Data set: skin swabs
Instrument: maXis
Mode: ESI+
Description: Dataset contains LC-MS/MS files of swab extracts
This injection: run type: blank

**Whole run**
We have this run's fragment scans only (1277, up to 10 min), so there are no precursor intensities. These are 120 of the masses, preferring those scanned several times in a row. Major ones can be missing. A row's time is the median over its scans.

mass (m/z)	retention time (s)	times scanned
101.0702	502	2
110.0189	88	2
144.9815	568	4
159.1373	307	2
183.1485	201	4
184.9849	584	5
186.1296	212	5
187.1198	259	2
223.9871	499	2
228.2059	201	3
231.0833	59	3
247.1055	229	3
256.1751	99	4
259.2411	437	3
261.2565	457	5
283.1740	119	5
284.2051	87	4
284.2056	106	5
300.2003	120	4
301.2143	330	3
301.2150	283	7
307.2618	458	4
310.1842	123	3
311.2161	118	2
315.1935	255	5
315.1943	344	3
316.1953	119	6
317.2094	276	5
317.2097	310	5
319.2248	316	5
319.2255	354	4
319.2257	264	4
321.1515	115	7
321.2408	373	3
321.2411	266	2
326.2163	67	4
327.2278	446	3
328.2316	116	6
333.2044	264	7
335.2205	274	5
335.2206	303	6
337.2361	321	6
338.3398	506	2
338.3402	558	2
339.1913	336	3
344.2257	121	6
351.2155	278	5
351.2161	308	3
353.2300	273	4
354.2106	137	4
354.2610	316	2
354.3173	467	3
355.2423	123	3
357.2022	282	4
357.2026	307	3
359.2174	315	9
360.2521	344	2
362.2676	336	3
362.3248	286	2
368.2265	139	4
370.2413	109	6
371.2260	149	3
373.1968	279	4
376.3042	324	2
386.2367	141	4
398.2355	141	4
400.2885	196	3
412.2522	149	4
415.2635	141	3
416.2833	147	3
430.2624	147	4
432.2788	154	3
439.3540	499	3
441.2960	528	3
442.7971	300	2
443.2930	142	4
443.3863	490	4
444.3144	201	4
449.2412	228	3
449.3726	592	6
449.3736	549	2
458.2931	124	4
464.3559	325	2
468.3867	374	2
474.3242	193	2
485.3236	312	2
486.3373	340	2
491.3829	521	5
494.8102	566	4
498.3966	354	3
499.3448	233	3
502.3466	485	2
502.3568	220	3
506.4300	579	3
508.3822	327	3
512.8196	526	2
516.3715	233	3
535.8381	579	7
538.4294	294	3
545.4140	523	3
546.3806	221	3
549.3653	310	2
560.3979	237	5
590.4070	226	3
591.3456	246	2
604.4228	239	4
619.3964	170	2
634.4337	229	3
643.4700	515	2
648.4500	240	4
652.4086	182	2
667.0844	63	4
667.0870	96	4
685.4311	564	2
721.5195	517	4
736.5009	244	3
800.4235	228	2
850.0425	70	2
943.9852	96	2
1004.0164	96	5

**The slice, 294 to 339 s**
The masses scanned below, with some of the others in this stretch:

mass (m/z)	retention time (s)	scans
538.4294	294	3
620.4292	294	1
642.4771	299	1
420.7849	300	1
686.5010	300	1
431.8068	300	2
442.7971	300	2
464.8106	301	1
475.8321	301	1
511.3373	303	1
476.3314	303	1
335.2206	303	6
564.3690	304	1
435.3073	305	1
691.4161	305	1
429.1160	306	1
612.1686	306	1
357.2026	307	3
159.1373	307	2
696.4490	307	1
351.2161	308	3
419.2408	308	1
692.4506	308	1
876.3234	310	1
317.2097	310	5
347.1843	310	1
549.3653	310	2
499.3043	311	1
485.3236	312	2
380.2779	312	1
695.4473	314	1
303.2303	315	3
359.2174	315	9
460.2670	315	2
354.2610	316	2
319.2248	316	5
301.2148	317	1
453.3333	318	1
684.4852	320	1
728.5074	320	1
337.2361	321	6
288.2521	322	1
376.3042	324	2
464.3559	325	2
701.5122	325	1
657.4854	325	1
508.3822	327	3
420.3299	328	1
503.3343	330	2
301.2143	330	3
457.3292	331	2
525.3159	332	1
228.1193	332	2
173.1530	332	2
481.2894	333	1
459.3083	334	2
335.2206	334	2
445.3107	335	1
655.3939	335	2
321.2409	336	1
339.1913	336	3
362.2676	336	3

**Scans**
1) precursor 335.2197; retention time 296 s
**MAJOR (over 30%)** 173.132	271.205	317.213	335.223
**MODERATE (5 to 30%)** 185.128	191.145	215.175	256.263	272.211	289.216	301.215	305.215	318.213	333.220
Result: Likely formula C20H30O4 ([M+H]+, ion C20H31O4+).
Annotated peaks:
- m/z 317.213 C20H29O3+ (loss of H2O)
- m/z 289.216 C19H29O2+ (loss of CH2O2)
- m/z 271.205 C19H27O+ (loss of CH2O2 + H2O)
- m/z 173.132 C13H17+
Structure candidates for C20H30O4 [M+H]+, most likely first:
- C=CC1(C)CCC2(O)C(C1)C(=O)CC1C(C)(C(=O)O)CCCC12C 0.10
- other 0.90

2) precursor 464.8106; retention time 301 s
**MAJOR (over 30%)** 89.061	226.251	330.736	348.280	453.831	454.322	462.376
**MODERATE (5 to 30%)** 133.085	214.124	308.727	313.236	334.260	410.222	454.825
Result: By mass alone: 89.061 C4H9O2+.

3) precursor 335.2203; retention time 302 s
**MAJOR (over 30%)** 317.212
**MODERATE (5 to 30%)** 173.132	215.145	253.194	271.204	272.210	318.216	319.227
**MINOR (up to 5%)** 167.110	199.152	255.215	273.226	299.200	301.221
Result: Likely formula C20H30O4 ([M+H]+, ion C20H31O4+).
Annotated peaks:
- m/z 317.212 C20H29O3+ (loss of H2O)
- m/z 299.200 C20H27O2+ (loss of 2 H2O)
- m/z 271.204 C19H27O+ (loss of CH2O2 + H2O)
- m/z 253.194 C19H25+
- m/z 215.145 C15H19O+
- m/z 173.132 C13H17+

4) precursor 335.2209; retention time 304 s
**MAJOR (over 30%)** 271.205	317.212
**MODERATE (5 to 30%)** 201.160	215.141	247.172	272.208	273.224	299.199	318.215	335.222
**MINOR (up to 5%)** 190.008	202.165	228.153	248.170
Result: Likely formula C20H30O4 ([M+H]+, ion C20H31O4+).
Annotated peaks:
- m/z 335.222 C20H31O4+ (precursor)
- m/z 317.212 C20H29O3+ (loss of H2O)
- m/z 299.199 C20H27O2+ (loss of 2 H2O)
- m/z 271.205 C19H27O+ (loss of CH2O2 + H2O)
- m/z 247.172 C16H23O2+ (loss of C4H8O2)
- m/z 215.141 C15H19O+

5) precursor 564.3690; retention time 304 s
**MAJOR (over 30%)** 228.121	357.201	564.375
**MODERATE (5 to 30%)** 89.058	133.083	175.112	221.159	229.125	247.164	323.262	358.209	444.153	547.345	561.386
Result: Precursor loses NH3 to 547.345. By mass alone: 89.058 C4H9O2+.

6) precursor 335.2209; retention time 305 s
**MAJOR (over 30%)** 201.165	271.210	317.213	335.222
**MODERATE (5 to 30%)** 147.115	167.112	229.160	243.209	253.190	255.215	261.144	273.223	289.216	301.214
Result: Likely formula C20H30O4 ([M+H]+, ion C20H31O4+).
Annotated peaks:
- m/z 335.222 C20H31O4+ (precursor)
- m/z 317.213 C20H29O3+ (loss of H2O)
- m/z 289.216 C19H29O2+ (loss of CH2O2)
- m/z 273.223 C19H29O+ (loss of CH2O3)
- m/z 243.209 C18H27+ (loss of C2H4O4)
- m/z 229.160 C16H21O+
- m/z 201.165 C15H21+
- m/z 147.115 C11H15+
Structure candidates for C20H30O4 [M+H]+, most likely first:
- C=CC1(C)CC(O)C2(CCC3C(C)(C(=O)O)CCCC3(C)C2=O)C1 0.43
- other 0.57

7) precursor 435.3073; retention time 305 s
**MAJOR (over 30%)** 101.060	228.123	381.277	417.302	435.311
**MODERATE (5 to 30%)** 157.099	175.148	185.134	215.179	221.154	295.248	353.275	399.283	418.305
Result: Ion formula C26H43O5+; adduct and structure open. This scan alone may not settle the call.
Annotated peaks:
- m/z 435.311 C26H43O5+ (precursor)
- m/z 417.302 C26H41O4+ (loss of H2O)
- m/z 381.277 C26H37O2+ (loss of 3 H2O)
- m/z 221.154 C14H21O2+
- m/z 215.179 C16H23+
- m/z 185.134 C14H17+
- m/z 175.148 C13H19+
- m/z 101.060 C5H9O2+

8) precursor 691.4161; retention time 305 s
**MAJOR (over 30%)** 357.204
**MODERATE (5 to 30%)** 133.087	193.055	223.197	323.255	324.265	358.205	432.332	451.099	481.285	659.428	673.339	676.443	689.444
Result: Elutes with scan 1, and together they fit one molecule, C20H30O4, as [M+H]+ there and [2M+Na]+ here. The ion is then C40H60NaO8+.

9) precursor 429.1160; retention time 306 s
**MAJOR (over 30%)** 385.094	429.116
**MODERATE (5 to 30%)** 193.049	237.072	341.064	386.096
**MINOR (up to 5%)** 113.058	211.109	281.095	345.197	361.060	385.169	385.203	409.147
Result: Tentative composition C22H21O9+. Another ion of the same compound would help confirm this.
Annotated peaks:
- m/z 429.116 C22H21O9+ (precursor)
- m/z 385.094 C20H17O8+ (loss of C2H4O)
- m/z 341.064 C18H13O7+ (loss of C4H8O2)
- m/z 281.095 C21H13O+
- m/z 211.109 C15H15O+
- m/z 193.049 C10H9O4+
- m/z 113.058 C6H9O2+

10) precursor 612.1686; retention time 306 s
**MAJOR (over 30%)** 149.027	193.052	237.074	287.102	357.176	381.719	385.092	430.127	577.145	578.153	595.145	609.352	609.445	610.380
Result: Tentative composition C30H30NO13+.
Annotated peaks:
- m/z 595.145 C30H27O13+ (loss of NH3)
- m/z 430.127 C25H20NO6+
- m/z 385.092 C20H17O8+
- m/z 237.074 C12H13O5+

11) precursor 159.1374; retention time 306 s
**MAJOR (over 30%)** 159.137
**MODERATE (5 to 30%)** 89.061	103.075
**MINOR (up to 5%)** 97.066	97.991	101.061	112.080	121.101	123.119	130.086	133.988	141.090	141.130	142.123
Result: Likely formula C9H18O2 ([M+H]+, ion C9H19O2+). This scan alone may not settle the call.
Annotated peaks:
- m/z 159.137 C9H19O2+ (precursor)
- m/z 103.075 C5H11O2+ (loss of C4H8)
- m/z 101.061 C5H9O2+ (loss of C4H10)
- m/z 97.066 C6H9O+
Structure candidates for C9H18O2 [M+H]+, most likely first:
- 7-methyloctanoic acid, CC(C)CCCCCC(=O)O 0.09
- Perlargonic acid, CCCCCCCCC(=O)O 0.06
- 4-Methyl-octanoic Acid, CCCCC(C)CCC(=O)O 0.05
- 2-methyloctanoic acid, CCCCCCC(C)C(=O)O 0.04
- 6-methyloctanoic acid, CCC(C)CCCCC(=O)O 0.03
- other 0.73

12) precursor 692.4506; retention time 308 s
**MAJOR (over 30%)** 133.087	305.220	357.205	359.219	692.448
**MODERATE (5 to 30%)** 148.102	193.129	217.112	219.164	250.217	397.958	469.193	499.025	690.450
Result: Ranked ion formulas (unconfirmed): C35H67NO10P+, score 0.16.

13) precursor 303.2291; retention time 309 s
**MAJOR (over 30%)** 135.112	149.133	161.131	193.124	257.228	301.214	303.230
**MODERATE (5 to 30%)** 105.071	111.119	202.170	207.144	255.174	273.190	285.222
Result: Ion formula C20H31O2+; adduct and structure open.

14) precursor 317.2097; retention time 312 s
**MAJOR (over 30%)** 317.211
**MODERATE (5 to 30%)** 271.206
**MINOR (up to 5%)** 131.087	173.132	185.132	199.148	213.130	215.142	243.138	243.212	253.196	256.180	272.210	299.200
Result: Ion formula C20H29O3+; adduct and structure open.
Annotated peaks:
- m/z 317.211 C20H29O3+ (precursor)
- m/z 299.200 C20H27O2+ (loss of H2O)
- m/z 271.206 C19H27O+ (loss of CH2O2)
- m/z 253.196 C19H25+ (loss of CH2O2 + H2O)
- m/z 243.212 C18H27+ (loss of C2H2O3)
- m/z 243.138 C16H19O2+ (loss of C4H10O)
- m/z 215.142 C15H19O+
- m/z 199.148 C15H19+
- m/z 185.132 C14H17+
- m/z 173.132 C13H17+

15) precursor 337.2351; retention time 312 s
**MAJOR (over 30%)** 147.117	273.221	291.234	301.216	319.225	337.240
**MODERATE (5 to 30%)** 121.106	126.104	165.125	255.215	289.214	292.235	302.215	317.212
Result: Likely formula C20H32O4 ([M+H]+, ion C20H33O4+).
Annotated peaks:
- m/z 337.240 C20H33O4+ (precursor)
- m/z 319.225 C20H31O3+ (loss of H2O)
- m/z 301.216 C20H29O2+ (loss of 2 H2O)
- m/z 291.234 C19H31O2+ (loss of CH2O2)
- m/z 289.214 C19H29O2+ (loss of CH4O2)
- m/z 273.221 C19H29O+ (loss of CH2O2 + H2O)
- m/z 147.117 C11H15+

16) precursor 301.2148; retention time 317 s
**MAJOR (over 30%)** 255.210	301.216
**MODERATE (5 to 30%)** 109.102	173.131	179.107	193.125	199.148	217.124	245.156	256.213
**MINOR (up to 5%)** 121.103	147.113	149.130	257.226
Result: Comes out with scan 15, and together they fit one molecule, C20H32O4, as [M+H]+ there and [M+H-2H2O]+ here. So this ion is probably C20H29O2+.
Annotated peaks:
- m/z 257.226 C19H29+ (loss of CO2)
- m/z 255.210 C19H27+ (loss of CH2O2)
- m/z 245.156 C16H21O2+ (loss of C4H8)
- m/z 217.124 C14H17O2+ (loss of C6H12)
- m/z 199.148 C15H19+
- m/z 179.107 C11H15O2+
- m/z 173.131 C13H17+
- m/z 109.102 C8H13+
Structure candidates for C20H30O3 [M+H-H2O]+, most likely first:
- (Ent-7alpha)-7-Hydroxy-8(14),15-pimaradien-19-oic acid, C=CC1(C)C=C2C(O)CC3C(C)(C(=O)O)CCCC3(C)C2CC1 0.14
- other 0.86

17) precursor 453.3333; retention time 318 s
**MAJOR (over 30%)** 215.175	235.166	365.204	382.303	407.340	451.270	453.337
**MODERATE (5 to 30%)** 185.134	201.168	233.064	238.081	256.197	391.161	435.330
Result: Tentative composition C30H45O3+. This scan alone may not settle the call. Some main peaks are unassigned, so the spectrum may be mixed.

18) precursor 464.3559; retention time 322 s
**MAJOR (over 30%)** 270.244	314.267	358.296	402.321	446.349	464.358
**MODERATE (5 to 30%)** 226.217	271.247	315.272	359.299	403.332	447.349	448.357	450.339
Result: Likely formula C24H49NO7 ([M+H]+, ion C24H50NO7+).
Annotated peaks:
- m/z 464.358 C24H50NO7+ (precursor)
- m/z 450.339 C23H48NO7+ (loss of CH2)
- m/z 446.349 C24H48NO6+ (loss of H2O)
- m/z 402.321 C22H44NO5+ (loss of C2H6O2)
- m/z 358.296 C20H40NO4+
- m/z 314.267 C18H36NO3+
- m/z 270.244 C16H32NO2+
- m/z 226.217 C14H28NO+
Structure candidates for C24H49NO7 [M+H]+, most likely first:
- CCCCCCCCCCCC(=O)N(CCOCCOCCO)CCOCCOCCO (in silico) 0.22
- other 0.78

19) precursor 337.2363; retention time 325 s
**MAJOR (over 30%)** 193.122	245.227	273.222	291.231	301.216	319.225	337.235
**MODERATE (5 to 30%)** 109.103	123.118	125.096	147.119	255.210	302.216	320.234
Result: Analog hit: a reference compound | C=CC1(C)CC(O)C2(CCC3C(C)(C(=O)O)CCCC3(C)C2=O)C1 | [M+H]+ | delta +2.0157 | +H2. Ion C20H33O4+, neutral C20H32O4. Likely change: two more hydrogens (a reduced form). The scaffold is a hypothesis.
Annotated peaks:
- m/z 337.235 C20H33O4+ (precursor)
- m/z 319.225 C20H31O3+ (loss of H2O)
- m/z 301.216 C20H29O2+ (loss of 2 H2O)
- m/z 291.231 C19H31O2+ (loss of CH2O2)
- m/z 273.222 C19H29O+ (loss of CH2O2 + H2O)
- m/z 255.210 C19H27+
- m/z 245.227 C18H29+ (loss of C2H4O4)
- m/z 193.122 C12H17O2+
- m/z 125.096 C8H13O+
- m/z 123.118 C9H15+
- m/z 109.103 C8H13+

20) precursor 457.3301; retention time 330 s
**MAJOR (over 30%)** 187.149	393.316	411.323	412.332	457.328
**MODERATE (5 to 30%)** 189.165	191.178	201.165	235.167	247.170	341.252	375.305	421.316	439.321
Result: Ion formula C29H45O4+; adduct and structure open.
Annotated peaks:
- m/z 457.328 C29H45O4+ (precursor)
- m/z 439.321 C29H43O3+ (loss of H2O)
- m/z 411.323 C28H43O2+ (loss of CH2O2)
- m/z 393.316 C28H41O+ (loss of CH2O2 + H2O)
- m/z 375.305 C28H39+
- m/z 247.170 C16H23O2+
- m/z 235.167 C15H23O2+
- m/z 201.165 C15H21+
- m/z 191.178 C14H23+
- m/z 189.165 C14H21+
- m/z 187.149 C14H19+

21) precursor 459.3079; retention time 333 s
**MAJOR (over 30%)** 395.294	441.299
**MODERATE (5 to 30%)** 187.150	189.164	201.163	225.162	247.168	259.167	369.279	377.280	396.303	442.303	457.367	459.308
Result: Tentative composition C28H43O5+. This scan alone may not settle the call.
Annotated peaks:
- m/z 459.308 C28H43O5+ (precursor)
- m/z 441.299 C28H41O4+ (loss of H2O)
- m/z 395.294 C27H39O2+ (loss of CH2O2 + H2O)
- m/z 377.280 C27H37O+
- m/z 369.279 C25H37O2+ (loss of C3H6O3)
- m/z 259.167 C17H23O2+
- m/z 247.168 C16H23O2+
- m/z 225.162 C17H21+
- m/z 201.163 C15H21+
- m/z 189.164 C14H21+
- m/z 187.150 C14H19+

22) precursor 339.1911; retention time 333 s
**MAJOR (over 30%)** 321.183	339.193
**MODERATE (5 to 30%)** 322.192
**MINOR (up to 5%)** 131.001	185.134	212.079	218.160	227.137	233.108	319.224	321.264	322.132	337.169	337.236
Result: Tentative composition C20H28NaO3+. This scan alone may not settle the call.
Annotated peaks:
- m/z 339.193 C20H28NaO3+ (precursor)
- m/z 321.183 C20H26NaO2+ (loss of H2O)
- m/z 185.134 C14H17+
Structure candidates for C20H28O3 [M+Na]+, most likely first:
- CC(C)(O)c1ccc2c(c1)CCC1C(C)(C(=O)O)CCCC21C 0.22
- other 0.78

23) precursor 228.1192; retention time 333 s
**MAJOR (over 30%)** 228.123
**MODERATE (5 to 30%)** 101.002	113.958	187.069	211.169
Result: Ion formula C9H19NNaO4+; adduct and structure open. Another ion of the same compound would help confirm this.

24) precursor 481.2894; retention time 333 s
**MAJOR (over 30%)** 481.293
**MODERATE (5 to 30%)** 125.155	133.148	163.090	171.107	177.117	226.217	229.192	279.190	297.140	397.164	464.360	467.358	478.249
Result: Tentative composition C28H42NaO5+. Another ion of the same compound would help confirm this. Some main peaks are unassigned, so the spectrum may be mixed.

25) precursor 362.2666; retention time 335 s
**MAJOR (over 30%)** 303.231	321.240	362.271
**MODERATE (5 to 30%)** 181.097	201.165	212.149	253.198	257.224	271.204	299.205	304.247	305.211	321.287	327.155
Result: Tentative composition C22H36NO3+.
Annotated peaks:
- m/z 362.271 C22H36NO3+ (precursor)
- m/z 321.240 C20H33O3+ (loss of C2H3N)
- m/z 305.211 C19H29O3+ (loss of C3H7N)
- m/z 303.231 C20H31O2+ (loss of C2H5NO)
- m/z 271.204 C19H27O+ (loss of C3H9NO2)
- m/z 257.224 C19H29+
- m/z 253.198 C19H25+
- m/z 201.165 C15H21+
Structure candidates for C22H32O3 [M+NH4]+, most likely first:
- Testosterone propionate, CCC(=O)OC1CCC2C3CCC4=CC(=O)CCC4(C)C3CCC12C 0.10
- other 0.90

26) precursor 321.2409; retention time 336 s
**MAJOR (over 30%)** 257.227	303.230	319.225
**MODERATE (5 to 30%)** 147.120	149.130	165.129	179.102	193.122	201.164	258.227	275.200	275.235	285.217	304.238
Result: Likely formula C20H32O3 ([M+H]+, ion C20H33O3+).
Annotated peaks:
- m/z 303.230 C20H31O2+ (loss of H2O)
- m/z 275.235 C19H31O+ (loss of CH2O2)
- m/z 275.200 C18H27O2+ (loss of C2H6O)
- m/z 257.227 C19H29+ (loss of CH2O2 + H2O)
- m/z 201.164 C15H21+
- m/z 193.122 C12H17O2+
- m/z 165.129 C11H17O+
Structure candidates for C20H32O3 [M+H]+, most likely first:
- 6-Oxocativic acid, CC1=CC(=O)C2C(C)(C)CCCC2(C)C1CCC(C)CC(=O)O 0.06
- Isocupressic acid, C=C1CCC2C(C)(C(=O)O)CCCC2(C)C1CCC(C)=CCO 0.05
- CC1(C(=O)O)CCCC2(C)C3CCC4CC3(CCC12)CC4CO 0.05
- other 0.84

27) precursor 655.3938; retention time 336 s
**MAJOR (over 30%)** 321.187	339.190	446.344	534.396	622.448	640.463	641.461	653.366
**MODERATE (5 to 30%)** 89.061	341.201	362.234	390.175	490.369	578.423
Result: Tentative composition C40H56NaO6+. This scan alone may not settle the call. Some main peaks are unassigned, so the spectrum may be mixed.

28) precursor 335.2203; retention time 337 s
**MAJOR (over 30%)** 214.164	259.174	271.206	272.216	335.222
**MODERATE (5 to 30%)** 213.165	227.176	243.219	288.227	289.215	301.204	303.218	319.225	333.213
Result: Likely formula C20H30O4 ([M+H]+, ion C20H31O4+). Some main peaks are unassigned, so the spectrum may be mixed.

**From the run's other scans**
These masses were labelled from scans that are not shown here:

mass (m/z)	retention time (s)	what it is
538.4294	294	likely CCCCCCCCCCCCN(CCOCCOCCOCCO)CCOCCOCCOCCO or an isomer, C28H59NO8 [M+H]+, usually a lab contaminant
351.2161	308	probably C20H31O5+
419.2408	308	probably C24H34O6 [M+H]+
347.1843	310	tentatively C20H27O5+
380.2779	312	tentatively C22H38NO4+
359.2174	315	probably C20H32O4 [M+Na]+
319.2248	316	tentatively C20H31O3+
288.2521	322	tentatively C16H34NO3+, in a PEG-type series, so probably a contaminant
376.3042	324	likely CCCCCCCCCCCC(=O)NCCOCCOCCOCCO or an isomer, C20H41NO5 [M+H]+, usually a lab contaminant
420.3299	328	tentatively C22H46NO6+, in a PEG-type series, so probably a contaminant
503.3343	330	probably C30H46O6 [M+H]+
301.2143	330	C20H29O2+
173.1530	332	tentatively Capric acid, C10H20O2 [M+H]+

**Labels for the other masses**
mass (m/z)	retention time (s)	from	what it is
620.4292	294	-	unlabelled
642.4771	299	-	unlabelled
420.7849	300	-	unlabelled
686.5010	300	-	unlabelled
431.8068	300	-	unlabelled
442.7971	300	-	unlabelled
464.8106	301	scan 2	unlabelled
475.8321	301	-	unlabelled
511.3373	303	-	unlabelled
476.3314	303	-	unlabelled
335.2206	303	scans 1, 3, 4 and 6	probably C20H30O4 [M+H]+
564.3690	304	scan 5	unlabelled
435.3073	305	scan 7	probably C26H43O5+
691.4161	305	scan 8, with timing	probably [2M+Na]+ of the molecule that gives 335.2206 (C20H30O4)
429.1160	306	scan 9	tentatively C22H21O9+
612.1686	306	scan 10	tentatively C30H30NO13+
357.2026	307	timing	probably [M+Na]+ of the molecule that gives 335.2206 (C20H30O4)
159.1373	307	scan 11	probably C9H18O2 [M+H]+
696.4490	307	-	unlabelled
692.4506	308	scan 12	unlabelled
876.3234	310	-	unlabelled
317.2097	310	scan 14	C20H29O3+
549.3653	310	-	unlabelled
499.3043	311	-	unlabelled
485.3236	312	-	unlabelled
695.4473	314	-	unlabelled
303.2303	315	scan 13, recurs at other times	probably C20H31O2+ (perhaps background, or a peak's tail)
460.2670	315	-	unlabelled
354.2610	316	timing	probably [M+NH4]+ of the molecule that gives 359.2174 (C20H32O4)
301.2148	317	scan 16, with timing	probably [M+H-2H2O]+ of the molecule that gives 337.2361 (C20H32O4)
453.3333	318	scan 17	tentatively C30H45O3+ (the spectrum may be mixed)
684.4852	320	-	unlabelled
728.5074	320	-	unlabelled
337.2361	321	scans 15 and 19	probably C20H32O4 [M+H]+
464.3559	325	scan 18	probably C24H49NO7 [M+H]+, in a PEG-type series, so probably a contaminant
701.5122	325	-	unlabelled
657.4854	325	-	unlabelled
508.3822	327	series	probably an ethoxylated polymer, in a series with steps of C2H4O
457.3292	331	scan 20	C29H45O4+
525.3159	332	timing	probably [M+Na]+ of the molecule that gives 503.3343 (C30H46O6)
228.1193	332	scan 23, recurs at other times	probably C9H19NNaO4+ (perhaps background, or a peak's tail)
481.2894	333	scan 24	tentatively C28H42NaO5+ (the spectrum may be mixed)
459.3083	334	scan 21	tentatively C28H43O5+
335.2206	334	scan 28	probably C20H30O4 [M+H]+ (the spectrum may be mixed)
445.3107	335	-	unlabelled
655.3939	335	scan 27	tentatively C40H56NaO6+ (the spectrum may be mixed)
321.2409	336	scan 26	probably C20H32O3 [M+H]+
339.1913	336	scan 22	tentatively C20H28NaO3+
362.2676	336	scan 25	tentatively C22H36NO3+

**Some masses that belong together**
- At 303 s, 3 masses probably come from one molecule, C20H30O4: 335.2206 [M+H]+, 357.2026 [M+Na]+ and 691.4161 [2M+Na]+.
- At 315 s, 2 masses probably come from one molecule, C20H32O4: 359.2174 [M+Na]+ and 354.2610 [M+NH4]+.
- At 321 s, 2 masses probably come from one molecule, C20H32O4: 337.2361 [M+H]+ and 301.2148 [M+H-2H2O]+.
- At 330 s, 2 masses probably come from one molecule, C30H46O6: 503.3343 [M+H]+ and 525.3159 [M+Na]+.